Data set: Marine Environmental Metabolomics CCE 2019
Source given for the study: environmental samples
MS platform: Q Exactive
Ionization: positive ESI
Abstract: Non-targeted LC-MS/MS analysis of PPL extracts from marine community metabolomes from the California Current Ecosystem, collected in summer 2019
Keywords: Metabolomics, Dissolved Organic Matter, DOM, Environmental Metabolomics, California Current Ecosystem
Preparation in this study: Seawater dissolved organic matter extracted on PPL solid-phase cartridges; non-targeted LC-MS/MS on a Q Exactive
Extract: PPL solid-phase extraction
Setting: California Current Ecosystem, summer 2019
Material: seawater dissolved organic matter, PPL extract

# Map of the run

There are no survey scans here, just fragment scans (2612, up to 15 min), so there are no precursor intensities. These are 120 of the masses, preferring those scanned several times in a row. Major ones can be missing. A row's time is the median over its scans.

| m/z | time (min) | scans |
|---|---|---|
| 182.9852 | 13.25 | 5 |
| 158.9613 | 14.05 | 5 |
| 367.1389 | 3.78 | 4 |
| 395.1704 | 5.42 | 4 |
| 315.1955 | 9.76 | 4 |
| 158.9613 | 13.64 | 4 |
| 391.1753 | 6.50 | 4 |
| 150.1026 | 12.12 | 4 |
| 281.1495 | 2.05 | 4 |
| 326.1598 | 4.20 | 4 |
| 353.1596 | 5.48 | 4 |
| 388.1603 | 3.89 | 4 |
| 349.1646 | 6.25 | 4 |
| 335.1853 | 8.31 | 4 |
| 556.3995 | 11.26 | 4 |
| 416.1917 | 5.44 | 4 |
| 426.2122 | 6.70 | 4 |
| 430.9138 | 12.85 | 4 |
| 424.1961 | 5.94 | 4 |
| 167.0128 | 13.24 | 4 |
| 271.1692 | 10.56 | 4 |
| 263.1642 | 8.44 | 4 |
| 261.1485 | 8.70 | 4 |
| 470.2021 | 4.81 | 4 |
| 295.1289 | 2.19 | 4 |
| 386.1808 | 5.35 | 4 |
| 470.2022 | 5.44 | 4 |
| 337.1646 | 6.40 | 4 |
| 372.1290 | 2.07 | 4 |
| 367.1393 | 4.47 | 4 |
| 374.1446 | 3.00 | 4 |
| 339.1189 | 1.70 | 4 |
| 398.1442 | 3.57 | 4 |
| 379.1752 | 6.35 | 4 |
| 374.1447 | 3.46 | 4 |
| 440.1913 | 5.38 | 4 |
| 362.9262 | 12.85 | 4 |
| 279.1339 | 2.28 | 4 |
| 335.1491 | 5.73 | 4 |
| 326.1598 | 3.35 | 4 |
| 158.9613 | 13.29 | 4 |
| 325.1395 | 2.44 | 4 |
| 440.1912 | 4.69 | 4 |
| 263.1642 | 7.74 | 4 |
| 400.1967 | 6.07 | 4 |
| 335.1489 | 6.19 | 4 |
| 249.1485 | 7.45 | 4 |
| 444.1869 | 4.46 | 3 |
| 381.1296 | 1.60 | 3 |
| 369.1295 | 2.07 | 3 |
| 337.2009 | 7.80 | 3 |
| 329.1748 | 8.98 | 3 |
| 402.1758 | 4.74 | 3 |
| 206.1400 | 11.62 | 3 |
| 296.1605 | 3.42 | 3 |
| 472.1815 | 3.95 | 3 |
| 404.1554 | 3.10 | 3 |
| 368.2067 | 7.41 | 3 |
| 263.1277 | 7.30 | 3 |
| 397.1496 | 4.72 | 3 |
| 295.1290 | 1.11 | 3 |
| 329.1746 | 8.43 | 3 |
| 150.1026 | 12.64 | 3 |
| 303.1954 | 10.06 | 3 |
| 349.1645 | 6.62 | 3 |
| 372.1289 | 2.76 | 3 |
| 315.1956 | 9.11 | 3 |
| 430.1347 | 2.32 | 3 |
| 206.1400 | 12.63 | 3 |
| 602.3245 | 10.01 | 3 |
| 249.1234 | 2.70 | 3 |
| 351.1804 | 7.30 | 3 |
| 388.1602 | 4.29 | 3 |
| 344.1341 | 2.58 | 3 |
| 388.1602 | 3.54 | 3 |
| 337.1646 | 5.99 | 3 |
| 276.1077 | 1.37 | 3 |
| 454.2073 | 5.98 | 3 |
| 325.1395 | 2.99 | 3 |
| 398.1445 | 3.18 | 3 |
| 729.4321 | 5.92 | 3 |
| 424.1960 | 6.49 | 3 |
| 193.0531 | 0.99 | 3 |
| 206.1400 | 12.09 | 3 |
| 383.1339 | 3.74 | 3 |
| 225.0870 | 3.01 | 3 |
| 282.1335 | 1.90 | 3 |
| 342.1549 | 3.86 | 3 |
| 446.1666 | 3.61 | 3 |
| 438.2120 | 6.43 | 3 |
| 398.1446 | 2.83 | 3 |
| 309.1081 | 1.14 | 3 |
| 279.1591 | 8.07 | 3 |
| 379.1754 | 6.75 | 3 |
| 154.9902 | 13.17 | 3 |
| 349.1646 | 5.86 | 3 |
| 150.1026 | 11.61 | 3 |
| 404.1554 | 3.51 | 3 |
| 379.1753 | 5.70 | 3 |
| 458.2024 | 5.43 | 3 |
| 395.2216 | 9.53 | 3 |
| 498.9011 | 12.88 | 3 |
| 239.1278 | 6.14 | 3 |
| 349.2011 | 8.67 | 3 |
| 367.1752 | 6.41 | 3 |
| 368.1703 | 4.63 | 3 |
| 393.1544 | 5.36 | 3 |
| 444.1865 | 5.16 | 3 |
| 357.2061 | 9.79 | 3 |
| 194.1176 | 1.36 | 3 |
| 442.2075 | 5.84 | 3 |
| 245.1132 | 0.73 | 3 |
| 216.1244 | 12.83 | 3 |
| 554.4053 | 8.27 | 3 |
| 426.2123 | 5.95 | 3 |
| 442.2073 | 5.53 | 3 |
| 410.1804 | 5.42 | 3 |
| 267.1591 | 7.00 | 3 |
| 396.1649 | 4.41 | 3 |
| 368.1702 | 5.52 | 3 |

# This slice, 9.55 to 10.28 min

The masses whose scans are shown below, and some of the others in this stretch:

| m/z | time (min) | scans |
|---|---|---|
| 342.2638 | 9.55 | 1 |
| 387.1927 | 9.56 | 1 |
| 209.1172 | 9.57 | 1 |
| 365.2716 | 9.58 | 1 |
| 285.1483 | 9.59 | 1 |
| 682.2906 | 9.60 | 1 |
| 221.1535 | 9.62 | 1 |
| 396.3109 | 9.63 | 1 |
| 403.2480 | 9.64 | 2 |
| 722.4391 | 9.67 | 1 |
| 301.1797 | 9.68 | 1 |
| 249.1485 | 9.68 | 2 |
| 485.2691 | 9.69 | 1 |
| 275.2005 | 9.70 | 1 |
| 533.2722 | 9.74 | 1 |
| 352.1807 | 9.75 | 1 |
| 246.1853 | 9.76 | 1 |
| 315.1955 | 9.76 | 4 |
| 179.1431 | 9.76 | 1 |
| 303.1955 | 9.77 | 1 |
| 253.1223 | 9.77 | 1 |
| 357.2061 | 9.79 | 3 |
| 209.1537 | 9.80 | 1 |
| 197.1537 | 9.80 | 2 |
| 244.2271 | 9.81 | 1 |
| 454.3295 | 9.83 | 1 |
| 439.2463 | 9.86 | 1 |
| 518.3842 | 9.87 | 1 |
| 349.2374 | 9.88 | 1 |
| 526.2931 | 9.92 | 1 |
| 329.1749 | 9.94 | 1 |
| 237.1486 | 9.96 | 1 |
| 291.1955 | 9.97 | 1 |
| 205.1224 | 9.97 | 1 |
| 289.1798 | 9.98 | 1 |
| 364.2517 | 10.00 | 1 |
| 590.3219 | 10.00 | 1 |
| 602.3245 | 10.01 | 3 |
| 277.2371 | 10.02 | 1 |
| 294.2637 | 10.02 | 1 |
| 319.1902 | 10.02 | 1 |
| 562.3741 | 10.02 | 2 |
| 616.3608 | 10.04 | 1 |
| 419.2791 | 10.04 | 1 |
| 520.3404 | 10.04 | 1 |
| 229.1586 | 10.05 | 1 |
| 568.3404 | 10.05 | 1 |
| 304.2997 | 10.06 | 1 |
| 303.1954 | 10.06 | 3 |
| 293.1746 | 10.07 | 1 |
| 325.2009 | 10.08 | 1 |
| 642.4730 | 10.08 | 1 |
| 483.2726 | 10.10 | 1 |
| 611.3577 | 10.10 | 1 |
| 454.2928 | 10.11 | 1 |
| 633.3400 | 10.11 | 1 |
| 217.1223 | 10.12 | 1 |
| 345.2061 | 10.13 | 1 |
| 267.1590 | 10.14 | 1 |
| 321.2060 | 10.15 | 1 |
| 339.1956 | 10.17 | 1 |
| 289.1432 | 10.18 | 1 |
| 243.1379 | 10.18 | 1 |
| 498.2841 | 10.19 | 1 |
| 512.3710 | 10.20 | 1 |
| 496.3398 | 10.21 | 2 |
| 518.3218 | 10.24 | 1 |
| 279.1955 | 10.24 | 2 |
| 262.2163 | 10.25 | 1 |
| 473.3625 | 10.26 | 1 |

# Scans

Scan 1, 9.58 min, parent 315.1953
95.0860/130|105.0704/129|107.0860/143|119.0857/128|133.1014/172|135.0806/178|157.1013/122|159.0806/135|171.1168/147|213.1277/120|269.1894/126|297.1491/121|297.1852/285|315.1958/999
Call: Ion formula C20H27O3+; adduct and structure open. Confidence 1.00.
Fragment ions: m/z 95.0860 C7H11+; m/z 105.0704 C8H9+; m/z 107.0860 C8H11+; m/z 119.0857 C9H11+; m/z 135.0806 C9H11O+; m/z 159.0806 C11H11O+; m/z 171.1168 C13H15+; m/z 213.1277 C15H17O+; m/z 297.1852 C20H25O2+ (loss of H2O); m/z 315.1958 C20H27O3+ (precursor)

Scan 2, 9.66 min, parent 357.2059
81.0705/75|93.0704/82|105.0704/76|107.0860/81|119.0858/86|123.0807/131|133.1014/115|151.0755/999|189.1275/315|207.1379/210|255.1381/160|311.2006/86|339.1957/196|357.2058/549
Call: Ion formula C22H29O4+; adduct and structure open. Confidence 1.00.
Fragment ions: m/z 81.0705 C6H9+; m/z 93.0704 C7H9+; m/z 105.0704 C8H9+; m/z 107.0860 C8H11+; m/z 119.0858 C9H11+; m/z 123.0807 C8H11O+; m/z 151.0755 C9H11O2+; m/z 189.1275 C13H17O+; m/z 207.1379 C13H19O2+; m/z 255.1381 C17H19O2+; m/z 311.2006 C21H27O2+ (loss of CH2O2); m/z 339.1957 C22H27O3+ (loss of H2O); m/z 357.2058 C22H29O4+ (precursor)

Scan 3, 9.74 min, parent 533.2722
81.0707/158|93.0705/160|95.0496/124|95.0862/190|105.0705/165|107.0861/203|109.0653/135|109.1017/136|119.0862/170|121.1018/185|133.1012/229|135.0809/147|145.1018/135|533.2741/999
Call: Ion C27H42NaO9+, likely [M+Na]+ of C27H42O9; structure open. This ion alone may not settle the call. Confidence 0.74.
Fragment ions: m/z 81.0707 C6H9+; m/z 93.0705 C7H9+; m/z 95.0496 C6H7O+; m/z 95.0862 C7H11+; m/z 105.0705 C8H9+; m/z 107.0861 C8H11+; m/z 109.0653 C7H9O+; m/z 109.1017 C8H13+; m/z 119.0862 C9H11+; m/z 135.0809 C9H11O+; m/z 533.2741 C27H42NaO9+ (precursor)

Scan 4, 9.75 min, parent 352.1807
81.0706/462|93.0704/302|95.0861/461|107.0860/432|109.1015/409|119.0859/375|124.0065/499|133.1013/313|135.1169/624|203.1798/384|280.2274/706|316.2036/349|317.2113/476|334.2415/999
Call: Precursor loses HCl to 316.2036. Low-mass fragments fit 135.1169 C10H15+, 119.0859 C9H11+, 109.1015 C8H13+, 107.0860 C8H11+, 95.0861 C7H11+, 93.0704 C7H9+.

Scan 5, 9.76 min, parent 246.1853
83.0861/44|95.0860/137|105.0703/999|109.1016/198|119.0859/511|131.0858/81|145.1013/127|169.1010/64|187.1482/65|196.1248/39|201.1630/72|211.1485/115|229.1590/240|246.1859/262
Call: Ion formula C16H24NO+; adduct and structure open. Confidence 1.00.
Fragment ions: m/z 83.0861 C6H11+; m/z 95.0860 C7H11+; m/z 105.0703 C8H9+; m/z 109.1016 C8H13+; m/z 119.0859 C9H11+; m/z 131.0858 C10H11+; m/z 169.1010 C13H13+; m/z 187.1482 C14H19+ (loss of C2H5NO); m/z 211.1485 C16H19+ (loss of H2O + NH3); m/z 229.1590 C16H21O+ (loss of NH3); m/z 246.1859 C16H24NO+ (precursor)

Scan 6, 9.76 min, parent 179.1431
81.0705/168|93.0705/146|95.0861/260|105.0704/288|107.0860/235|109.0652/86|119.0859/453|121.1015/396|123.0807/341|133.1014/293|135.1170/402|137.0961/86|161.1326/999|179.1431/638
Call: Ion formula C12H19O+; adduct and structure open. Confidence 1.00.
Fragment ions: m/z 81.0705 C6H9+ (loss of C6H10O); m/z 93.0705 C7H9+ (loss of C5H10O); m/z 95.0861 C7H11+ (loss of C5H8O); m/z 105.0704 C8H9+ (loss of C4H10O); m/z 107.0860 C8H11+ (loss of C4H8O); m/z 109.0652 C7H9O+ (loss of C5H10); m/z 119.0859 C9H11+ (loss of C3H8O); m/z 123.0807 C8H11O+ (loss of C4H8); m/z 135.1170 C10H15+ (loss of C2H4O); m/z 137.0961 C9H13O+ (loss of C3H6); m/z 161.1326 C12H17+ (loss of H2O); m/z 179.1431 C12H19O+ (precursor)

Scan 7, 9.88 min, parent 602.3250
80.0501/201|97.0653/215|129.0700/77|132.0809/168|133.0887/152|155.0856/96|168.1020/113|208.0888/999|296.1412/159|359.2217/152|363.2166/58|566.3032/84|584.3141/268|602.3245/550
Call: Formula only (level 4): C33H48NO7P, [M+H]+.
Fragment ions: m/z 80.0501 C5H6N+; m/z 97.0653 C6H9O+; m/z 129.0700 C10H9+; m/z 132.0809 C9H10N+; m/z 155.0856 C12H11+; m/z 168.1020 C9H14NO2+; m/z 296.1412 C15H23NO3P+; m/z 359.2217 C22H31O4+; m/z 566.3032 C33H45NO5P+ (loss of 2 H2O); m/z 584.3141 C33H47NO6P+ (loss of H2O); m/z 602.3245 C33H49NO7P+ (precursor)

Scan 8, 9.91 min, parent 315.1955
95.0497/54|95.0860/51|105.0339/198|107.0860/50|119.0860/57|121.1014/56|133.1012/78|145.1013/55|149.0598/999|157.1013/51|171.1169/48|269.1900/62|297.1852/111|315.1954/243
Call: Ion formula C20H27O3+; adduct and structure open. Confidence 1.00.
Fragment ions: m/z 95.0497 C6H7O+; m/z 95.0860 C7H11+; m/z 105.0339 C7H5O+; m/z 107.0860 C8H11+; m/z 119.0860 C9H11+; m/z 149.0598 C9H9O2+; m/z 171.1169 C13H15+; m/z 269.1900 C19H25O+ (loss of CH2O2); m/z 297.1852 C20H25O2+ (loss of H2O); m/z 315.1954 C20H27O3+ (precursor)

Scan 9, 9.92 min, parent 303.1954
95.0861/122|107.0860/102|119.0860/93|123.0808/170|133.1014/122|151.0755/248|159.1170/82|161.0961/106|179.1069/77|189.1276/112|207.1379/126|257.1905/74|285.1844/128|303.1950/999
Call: Ion formula C19H27O3+; adduct and structure open. Confidence 1.00.
Fragment ions: m/z 95.0861 C7H11+; m/z 107.0860 C8H11+; m/z 119.0860 C9H11+; m/z 123.0808 C8H11O+; m/z 151.0755 C9H11O2+; m/z 179.1069 C11H15O2+; m/z 189.1276 C13H17O+; m/z 207.1379 C13H19O2+ (loss of C6H8O); m/z 257.1905 C18H25O+ (loss of CH2O2); m/z 303.1950 C19H27O3+ (precursor)

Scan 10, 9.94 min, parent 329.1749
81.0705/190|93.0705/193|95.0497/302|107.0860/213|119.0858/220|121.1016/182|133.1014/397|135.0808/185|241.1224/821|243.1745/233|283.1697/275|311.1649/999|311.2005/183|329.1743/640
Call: Ion formula C20H25O4+; adduct and structure open. Confidence 1.00.
Fragment ions: m/z 81.0705 C6H9+; m/z 93.0705 C7H9+; m/z 95.0497 C6H7O+; m/z 107.0860 C8H11+; m/z 119.0858 C9H11+; m/z 135.0808 C9H11O+; m/z 241.1224 C16H17O2+ (loss of C4H8O2); m/z 243.1745 C17H23O+ (loss of C3H2O3); m/z 283.1697 C19H23O2+ (loss of CH2O2); m/z 311.1649 C20H23O3+ (loss of H2O); m/z 329.1743 C20H25O4+ (precursor)

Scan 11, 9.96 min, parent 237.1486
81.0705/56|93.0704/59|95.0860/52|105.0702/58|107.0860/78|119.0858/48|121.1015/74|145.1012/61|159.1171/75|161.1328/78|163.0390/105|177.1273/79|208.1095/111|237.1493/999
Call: Ion formula C14H21O3+; adduct and structure open. Confidence 1.00.
Fragment ions: m/z 81.0705 C6H9+; m/z 93.0704 C7H9+; m/z 95.0860 C7H11+; m/z 105.0702 C8H9+; m/z 107.0860 C8H11+; m/z 119.0858 C9H11+; m/z 161.1328 C12H17+ (loss of C2H4O3); m/z 177.1273 C12H17O+ (loss of C2H4O2); m/z 208.1095 C12H16O3+•; m/z 237.1493 C14H21O3+ (precursor)

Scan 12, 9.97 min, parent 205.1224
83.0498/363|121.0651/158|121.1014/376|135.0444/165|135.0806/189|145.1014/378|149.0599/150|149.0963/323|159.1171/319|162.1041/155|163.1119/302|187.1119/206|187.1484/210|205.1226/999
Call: Ion formula C13H17O2+; adduct and structure open. Confidence 0.99.
Fragment ions: m/z 83.0498 C5H7O+; m/z 121.0651 C8H9O+ (loss of C5H8O); m/z 135.0444 C8H7O2+ (loss of C5H10); m/z 135.0806 C9H11O+ (loss of C4H6O); m/z 149.0599 C9H9O2+ (loss of C4H8); m/z 149.0963 C10H13O+ (loss of C3H4O); m/z 162.1041 C11H14O+•; m/z 163.1119 C11H15O+ (loss of C2H2O); m/z 187.1119 C13H15O+ (loss of H2O); m/z 205.1226 C13H17O2+ (precursor)

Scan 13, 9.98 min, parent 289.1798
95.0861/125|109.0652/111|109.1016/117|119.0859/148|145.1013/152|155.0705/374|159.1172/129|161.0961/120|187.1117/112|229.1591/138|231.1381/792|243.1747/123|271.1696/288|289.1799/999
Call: Ion formula C18H25O3+; adduct and structure open. Confidence 1.00.
Fragment ions: m/z 95.0861 C7H11+; m/z 109.0652 C7H9O+; m/z 109.1016 C8H13+; m/z 119.0859 C9H11+; m/z 155.0705 C8H11O3+; m/z 187.1117 C13H15O+; m/z 229.1591 C16H21O+ (loss of C2H4O2); m/z 231.1381 C15H19O2+ (loss of C3H6O); m/z 243.1747 C17H23O+ (loss of CH2O2); m/z 271.1696 C18H23O2+ (loss of H2O); m/z 289.1799 C18H25O3+ (precursor)

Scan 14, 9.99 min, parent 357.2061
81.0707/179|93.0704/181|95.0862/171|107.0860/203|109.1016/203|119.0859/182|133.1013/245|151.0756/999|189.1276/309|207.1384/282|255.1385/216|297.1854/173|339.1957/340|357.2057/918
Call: Ion formula C22H29O4+; adduct and structure open. Confidence 1.00.
Fragment ions: m/z 81.0707 C6H9+; m/z 93.0704 C7H9+; m/z 95.0862 C7H11+; m/z 107.0860 C8H11+; m/z 109.1016 C8H13+; m/z 119.0859 C9H11+; m/z 151.0756 C9H11O2+; m/z 189.1276 C13H17O+; m/z 207.1384 C13H19O2+; m/z 255.1385 C17H19O2+; m/z 297.1854 C20H25O2+ (loss of C2H4O2); m/z 339.1957 C22H27O3+ (loss of H2O); m/z 357.2057 C22H29O4+ (precursor)

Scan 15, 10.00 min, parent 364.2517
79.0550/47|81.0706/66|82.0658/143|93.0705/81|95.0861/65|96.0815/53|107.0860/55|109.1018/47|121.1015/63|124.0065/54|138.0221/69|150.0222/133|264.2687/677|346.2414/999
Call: Ion C18H38NO4S+, likely [M+H]+ of C18H37NO4S; structure open. Confidence 0.89.
Fragment ions: m/z 79.0550 C6H7+; m/z 81.0706 C6H9+; m/z 82.0658 C5H8N+; m/z 93.0705 C7H9+; m/z 95.0861 C7H11+; m/z 96.0815 C6H10N+; m/z 107.0860 C8H11+; m/z 109.1018 C8H13+; m/z 124.0065 C2H6NO3S+; m/z 138.0221 C3H8NO3S+; m/z 150.0222 C4H8NO3S+; m/z 264.2687 C18H34N+; m/z 346.2414 C18H36NO3S+ (loss of H2O)
Chance of each structure for C18H37NO4S [M+H]+: CCCCCCCCCCCCCC=CC(O)C(N)CS(=O)(=O)O (in silico) (20%); other (80%)

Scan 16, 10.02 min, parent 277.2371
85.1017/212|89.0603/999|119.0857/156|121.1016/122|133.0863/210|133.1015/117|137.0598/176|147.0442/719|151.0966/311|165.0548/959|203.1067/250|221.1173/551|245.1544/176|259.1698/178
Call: [M+H]+ of C15H32O4; best candidate, uncertain: 2-[2-(2-nonoxyethoxy)ethoxy]ethanol, CCCCCCCCCOCCOCCOCCO.

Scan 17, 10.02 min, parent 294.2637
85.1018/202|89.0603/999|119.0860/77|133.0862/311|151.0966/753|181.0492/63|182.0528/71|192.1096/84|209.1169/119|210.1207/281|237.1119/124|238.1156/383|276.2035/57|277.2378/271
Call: Comes out with scan 16, and together they fit one molecule, C15H32O4, as [M+H]+ there and [M+NH4]+ here. That would make the ion C15H36NO4+.
Fragment ions: m/z 85.1018 C6H13+; m/z 119.0860 C9H11+; m/z 151.0966 C6H15O4+; m/z 277.2378 C15H33O4+ (loss of NH3)
Chance of each structure for C15H32O4 [M+NH4]+: 2-[2-(2-nonoxyethoxy)ethoxy]ethanol, CCCCCCCCCOCCOCCOCCO (45%); 2-[2-[2-(7-methyloctoxy)ethoxy]ethoxy]ethanol, CC(C)CCCCCCOCCOCCOCCO (4%); other (51%)

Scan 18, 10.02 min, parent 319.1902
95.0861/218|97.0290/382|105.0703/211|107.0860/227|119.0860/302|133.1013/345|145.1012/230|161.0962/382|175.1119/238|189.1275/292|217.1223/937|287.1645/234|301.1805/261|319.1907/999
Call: Ion formula C19H27O4+; adduct and structure open. Confidence 1.00.
Fragment ions: m/z 95.0861 C7H11+; m/z 97.0290 C5H5O2+; m/z 105.0703 C8H9+; m/z 107.0860 C8H11+; m/z 119.0860 C9H11+; m/z 175.1119 C12H15O+; m/z 189.1275 C13H17O+; m/z 217.1223 C14H17O2+; m/z 287.1645 C18H23O3+ (loss of CH4O); m/z 301.1805 C19H25O3+ (loss of H2O); m/z 319.1907 C19H27O4+ (precursor)

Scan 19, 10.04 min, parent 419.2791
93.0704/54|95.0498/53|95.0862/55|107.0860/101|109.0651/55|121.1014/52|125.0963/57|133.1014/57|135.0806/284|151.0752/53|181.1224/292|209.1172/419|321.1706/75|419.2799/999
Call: Ion formula C25H39O5+; adduct and structure open. Confidence 1.00. Class: Prenol lipids.
Fragment ions: m/z 93.0704 C7H9+; m/z 95.0498 C6H7O+; m/z 95.0862 C7H11+; m/z 107.0860 C8H11+; m/z 109.0651 C7H9O+; m/z 125.0963 C8H13O+; m/z 135.0806 C9H11O+; m/z 151.0752 C9H11O2+; m/z 181.1224 C11H17O2+; m/z 209.1172 C12H17O3+; m/z 321.1706 C18H25O5+ (loss of C7H14); m/z 419.2799 C25H39O5+ (precursor)

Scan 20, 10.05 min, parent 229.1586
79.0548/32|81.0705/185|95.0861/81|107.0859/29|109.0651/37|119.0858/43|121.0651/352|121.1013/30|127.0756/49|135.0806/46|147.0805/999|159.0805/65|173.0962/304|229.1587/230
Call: Ion formula C16H21O+; adduct and structure open. Confidence 1.00.
Fragment ions: m/z 81.0705 C6H9+; m/z 95.0861 C7H11+; m/z 119.0858 C9H11+; m/z 121.0651 C8H9O+; m/z 135.0806 C9H11O+ (loss of C7H10); m/z 147.0805 C10H11O+ (loss of C6H10); m/z 159.0805 C11H11O+ (loss of C5H10); m/z 229.1587 C16H21O+ (precursor)

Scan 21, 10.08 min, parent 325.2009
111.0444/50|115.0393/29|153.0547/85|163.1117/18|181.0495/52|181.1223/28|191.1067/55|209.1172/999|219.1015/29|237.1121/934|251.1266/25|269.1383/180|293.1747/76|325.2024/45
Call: Ion C18H29O5+, likely [M+H]+ of C18H28O5; structure open. Confidence 0.84.
Fragment ions: m/z 111.0444 C6H7O2+; m/z 153.0547 C8H9O3+; m/z 181.0495 C9H9O4+; m/z 191.1067 C12H15O2+; m/z 209.1172 C12H17O3+; m/z 237.1121 C13H17O4+ (loss of C5H12O); m/z 269.1383 C14H21O5+ (loss of C4H8); m/z 293.1747 C17H25O4+ (loss of CH4O); m/z 325.2024 C18H29O5+ (precursor)

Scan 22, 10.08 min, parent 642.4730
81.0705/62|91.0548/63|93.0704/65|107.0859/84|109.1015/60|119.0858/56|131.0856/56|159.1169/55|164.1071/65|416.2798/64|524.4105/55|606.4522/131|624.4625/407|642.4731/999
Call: Ion formula C39H64NO6+; adduct and structure open. Confidence 0.97.
Fragment ions: m/z 81.0705 C6H9+; m/z 91.0548 C7H7+; m/z 93.0704 C7H9+; m/z 107.0859 C8H11+; m/z 109.1015 C8H13+; m/z 119.0858 C9H11+; m/z 131.0856 C10H11+; m/z 164.1071 C10H14NO+; m/z 416.2798 C25H38NO4+; m/z 524.4105 C34H54NO3+; m/z 606.4522 C39H60NO4+ (loss of 2 H2O); m/z 624.4625 C39H62NO5+ (loss of H2O); m/z 642.4731 C39H64NO6+ (precursor)

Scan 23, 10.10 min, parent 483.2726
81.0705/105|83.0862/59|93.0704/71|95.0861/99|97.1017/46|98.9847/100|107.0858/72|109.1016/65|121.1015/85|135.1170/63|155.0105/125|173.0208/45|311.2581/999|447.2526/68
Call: Ion C22H44O9P+, likely [M+H]+ of C22H43O9P; structure open. Confidence 0.95. Class: Glycerophospholipids.
Fragment ions: m/z 81.0705 C6H9+; m/z 83.0862 C6H11+; m/z 93.0704 C7H9+; m/z 95.0861 C7H11+; m/z 97.1017 C7H13+; m/z 98.9847 H4O4P+; m/z 107.0858 C8H11+; m/z 109.1016 C8H13+; m/z 135.1170 C10H15+; m/z 155.0105 C3H8O5P+; m/z 173.0208 C3H10O6P+; m/z 311.2581 C19H35O3+; m/z 447.2526 C22H40O7P+ (loss of 2 H2O)

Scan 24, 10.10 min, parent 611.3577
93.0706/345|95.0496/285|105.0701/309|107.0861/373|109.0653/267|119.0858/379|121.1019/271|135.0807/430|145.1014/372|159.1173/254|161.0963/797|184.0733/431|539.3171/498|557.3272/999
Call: Candidate ion formulas, none certain: C36H51O8+, score 0.82. Top candidate: [M+H]+ of C36H50O8. Assuming C36H51O8+: fragments: 557.3272 C36H45O5+, 539.3171 C36H43O4+, 135.0807 C9H11O+, 119.0858 C9H11+, 109.0653 C7H9O+, 107.0861 C8H11+, 105.0701 C8H9+, 95.0496 C6H7O+, 93.0706 C7H9+. Precursor loses 3 H2O to 557.3272.

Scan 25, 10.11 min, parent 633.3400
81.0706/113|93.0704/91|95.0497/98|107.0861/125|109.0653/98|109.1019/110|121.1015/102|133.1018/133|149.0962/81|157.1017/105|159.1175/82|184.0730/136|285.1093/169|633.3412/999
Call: Low-mass fragments fit 149.0962 C10H13O+, 109.1019 C8H13+, 109.0653 C7H9O+, 107.0861 C8H11+, 95.0497 C6H7O+, 93.0704 C7H9+.

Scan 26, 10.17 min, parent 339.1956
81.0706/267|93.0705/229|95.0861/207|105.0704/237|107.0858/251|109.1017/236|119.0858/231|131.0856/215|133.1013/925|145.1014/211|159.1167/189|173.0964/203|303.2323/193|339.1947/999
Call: Ion formula C22H27O3+; adduct and structure open. Confidence 1.00.
Fragment ions: m/z 81.0706 C6H9+; m/z 93.0705 C7H9+; m/z 95.0861 C7H11+; m/z 105.0704 C8H9+; m/z 107.0858 C8H11+; m/z 109.1017 C8H13+; m/z 119.0858 C9H11+; m/z 131.0856 C10H11+; m/z 339.1947 C22H27O3+ (precursor)

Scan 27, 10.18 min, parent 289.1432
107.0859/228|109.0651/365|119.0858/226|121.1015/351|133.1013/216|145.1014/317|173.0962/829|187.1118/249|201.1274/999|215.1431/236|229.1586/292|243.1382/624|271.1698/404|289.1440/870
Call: Ion formula C17H21O4+; adduct and structure open. Confidence 0.99.
Fragment ions: m/z 107.0859 C8H11+; m/z 109.0651 C7H9O+; m/z 119.0858 C9H11+; m/z 187.1118 C13H15O+; m/z 201.1274 C14H17O+ (loss of C3H4O3); m/z 215.1431 C15H19O+ (loss of C2H2O3); m/z 243.1382 C16H19O2+ (loss of CH2O2); m/z 289.1440 C17H21O4+ (precursor)

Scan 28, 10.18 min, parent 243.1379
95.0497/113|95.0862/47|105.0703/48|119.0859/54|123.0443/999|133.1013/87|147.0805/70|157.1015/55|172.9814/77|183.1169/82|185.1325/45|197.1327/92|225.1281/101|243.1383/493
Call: Ion formula C16H19O2+; adduct and structure open. Confidence 0.99.
Fragment ions: m/z 95.0497 C6H7O+; m/z 95.0862 C7H11+; m/z 105.0703 C8H9+; m/z 119.0859 C9H11+; m/z 123.0443 C7H7O2+; m/z 147.0805 C10H11O+ (loss of C6H8O); m/z 183.1169 C14H15+ (loss of C2H4O2); m/z 185.1325 C14H17+ (loss of C2H2O2); m/z 197.1327 C15H17+ (loss of CH2O2); m/z 225.1281 C16H17O+ (loss of H2O); m/z 243.1383 C16H19O2+ (precursor)

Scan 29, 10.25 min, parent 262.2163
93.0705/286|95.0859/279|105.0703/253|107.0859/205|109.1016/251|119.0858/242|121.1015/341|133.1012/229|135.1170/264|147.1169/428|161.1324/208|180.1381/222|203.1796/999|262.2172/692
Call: Ion formula C17H28NO+; adduct and structure open. Confidence 0.98.
Fragment ions: m/z 93.0705 C7H9+; m/z 95.0859 C7H11+; m/z 105.0703 C8H9+; m/z 107.0859 C8H11+; m/z 109.1016 C8H13+; m/z 119.0858 C9H11+; m/z 135.1170 C10H15+; m/z 147.1169 C11H15+; m/z 161.1324 C12H17+; m/z 180.1381 C11H18NO+ (loss of C6H10); m/z 203.1796 C15H23+ (loss of C2H5NO); m/z 262.2172 C17H28NO+ (precursor)

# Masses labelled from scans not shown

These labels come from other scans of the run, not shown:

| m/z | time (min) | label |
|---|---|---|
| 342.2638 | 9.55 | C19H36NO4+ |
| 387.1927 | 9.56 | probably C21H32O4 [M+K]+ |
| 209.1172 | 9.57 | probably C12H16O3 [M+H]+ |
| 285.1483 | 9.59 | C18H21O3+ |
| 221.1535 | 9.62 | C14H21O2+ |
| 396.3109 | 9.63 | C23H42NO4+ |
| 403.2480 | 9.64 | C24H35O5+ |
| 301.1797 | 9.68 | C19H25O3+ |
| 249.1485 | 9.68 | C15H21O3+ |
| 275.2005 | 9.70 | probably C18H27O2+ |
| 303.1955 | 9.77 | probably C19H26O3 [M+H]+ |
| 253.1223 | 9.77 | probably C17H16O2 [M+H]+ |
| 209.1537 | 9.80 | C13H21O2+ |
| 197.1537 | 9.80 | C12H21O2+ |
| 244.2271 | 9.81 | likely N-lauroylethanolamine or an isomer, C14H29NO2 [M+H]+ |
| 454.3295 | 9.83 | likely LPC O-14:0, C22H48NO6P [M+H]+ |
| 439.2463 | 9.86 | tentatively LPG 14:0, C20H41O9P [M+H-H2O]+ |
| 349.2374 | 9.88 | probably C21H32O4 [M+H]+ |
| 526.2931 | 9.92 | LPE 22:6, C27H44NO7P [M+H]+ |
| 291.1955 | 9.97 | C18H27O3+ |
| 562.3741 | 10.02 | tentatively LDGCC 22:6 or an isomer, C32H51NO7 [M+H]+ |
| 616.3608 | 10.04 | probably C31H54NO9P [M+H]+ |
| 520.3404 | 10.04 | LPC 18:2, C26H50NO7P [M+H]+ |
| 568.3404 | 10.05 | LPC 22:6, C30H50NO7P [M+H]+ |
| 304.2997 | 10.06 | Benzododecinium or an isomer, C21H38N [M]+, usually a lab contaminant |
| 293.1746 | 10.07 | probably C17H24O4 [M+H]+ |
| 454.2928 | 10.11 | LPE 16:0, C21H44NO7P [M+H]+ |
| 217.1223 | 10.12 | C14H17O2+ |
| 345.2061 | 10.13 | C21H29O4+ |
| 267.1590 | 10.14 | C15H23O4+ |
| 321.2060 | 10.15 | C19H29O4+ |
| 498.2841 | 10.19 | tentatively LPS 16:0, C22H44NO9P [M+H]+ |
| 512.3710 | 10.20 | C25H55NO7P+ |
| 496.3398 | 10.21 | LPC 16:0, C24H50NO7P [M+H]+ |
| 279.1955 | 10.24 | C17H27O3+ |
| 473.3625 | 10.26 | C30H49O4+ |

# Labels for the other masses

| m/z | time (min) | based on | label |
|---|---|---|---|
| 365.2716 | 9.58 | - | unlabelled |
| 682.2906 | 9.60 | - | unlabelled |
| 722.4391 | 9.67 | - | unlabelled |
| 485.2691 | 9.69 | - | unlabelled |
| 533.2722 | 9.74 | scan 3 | probably C27H42O9 [M+Na]+ |
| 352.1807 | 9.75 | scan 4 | unlabelled |
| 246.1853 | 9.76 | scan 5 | C16H24NO+ |
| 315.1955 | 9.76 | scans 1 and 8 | C20H27O3+ |
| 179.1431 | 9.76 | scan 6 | C12H19O+ |
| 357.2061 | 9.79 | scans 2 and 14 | C22H29O4+ |
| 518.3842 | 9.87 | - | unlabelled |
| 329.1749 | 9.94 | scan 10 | C20H25O4+ |
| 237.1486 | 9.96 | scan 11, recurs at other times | C14H21O3+ (perhaps background, or a peak's tail) |
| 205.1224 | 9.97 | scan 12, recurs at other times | C13H17O2+ (perhaps background, or a peak's tail) |
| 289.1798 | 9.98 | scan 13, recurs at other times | C18H25O3+ (perhaps background, or a peak's tail) |
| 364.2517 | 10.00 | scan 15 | probably C18H37NO4S [M+H]+ |
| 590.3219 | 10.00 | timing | probably [M+Na]+ of the molecule that gives 568.3404 (LPC 22:6) |
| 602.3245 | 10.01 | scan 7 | probably C33H48NO7P [M+H]+ |
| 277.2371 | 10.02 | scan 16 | tentatively 2-[2-(2-nonoxyethoxy)ethoxy]ethanol, C15H32O4 [M+H]+, usually a lab contaminant |
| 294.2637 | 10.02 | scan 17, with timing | probably [M+NH4]+ of the molecule that gives 277.2371 (tentatively 2-[2-(2-nonoxyethoxy)ethoxy]ethanol), usually a lab contaminant |
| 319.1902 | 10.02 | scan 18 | C19H27O4+ |
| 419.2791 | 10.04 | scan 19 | C25H39O5+ |
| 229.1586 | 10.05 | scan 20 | C16H21O+ |
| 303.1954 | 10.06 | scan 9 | C19H27O3+ |
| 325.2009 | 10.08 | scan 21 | probably C18H28O5 [M+H]+ |
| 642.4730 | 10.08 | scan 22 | C39H64NO6+ |
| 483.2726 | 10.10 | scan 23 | probably C22H43O9P [M+H]+ |
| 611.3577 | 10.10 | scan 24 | unlabelled |
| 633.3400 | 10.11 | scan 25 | unlabelled |
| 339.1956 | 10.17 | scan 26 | C22H27O3+ |
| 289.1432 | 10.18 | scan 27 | C17H21O4+ |
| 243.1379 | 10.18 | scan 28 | C16H19O2+ |
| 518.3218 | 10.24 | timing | probably [M+Na]+ of the molecule that gives 496.3398 (LPC 16:0) |
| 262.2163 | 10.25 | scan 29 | C17H28NO+ |

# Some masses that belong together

- At 10.02 min, 2 masses probably come from one molecule, tentatively 2-[2-(2-nonoxyethoxy)ethoxy]ethanol (C15H32O4), usually a lab contaminant: 277.2371 [M+H]+ and 294.2637 [M+NH4]+.
- At 10.05 min, 2 masses probably come from one molecule, LPC 22:6 (C30H50NO7P): 568.3404 [M+H]+ and 590.3219 [M+Na]+.
- At 10.21 min, 2 masses probably come from one molecule, LPC 16:0 (C24H50NO7P): 496.3398 [M+H]+ and 518.3218 [M+Na]+.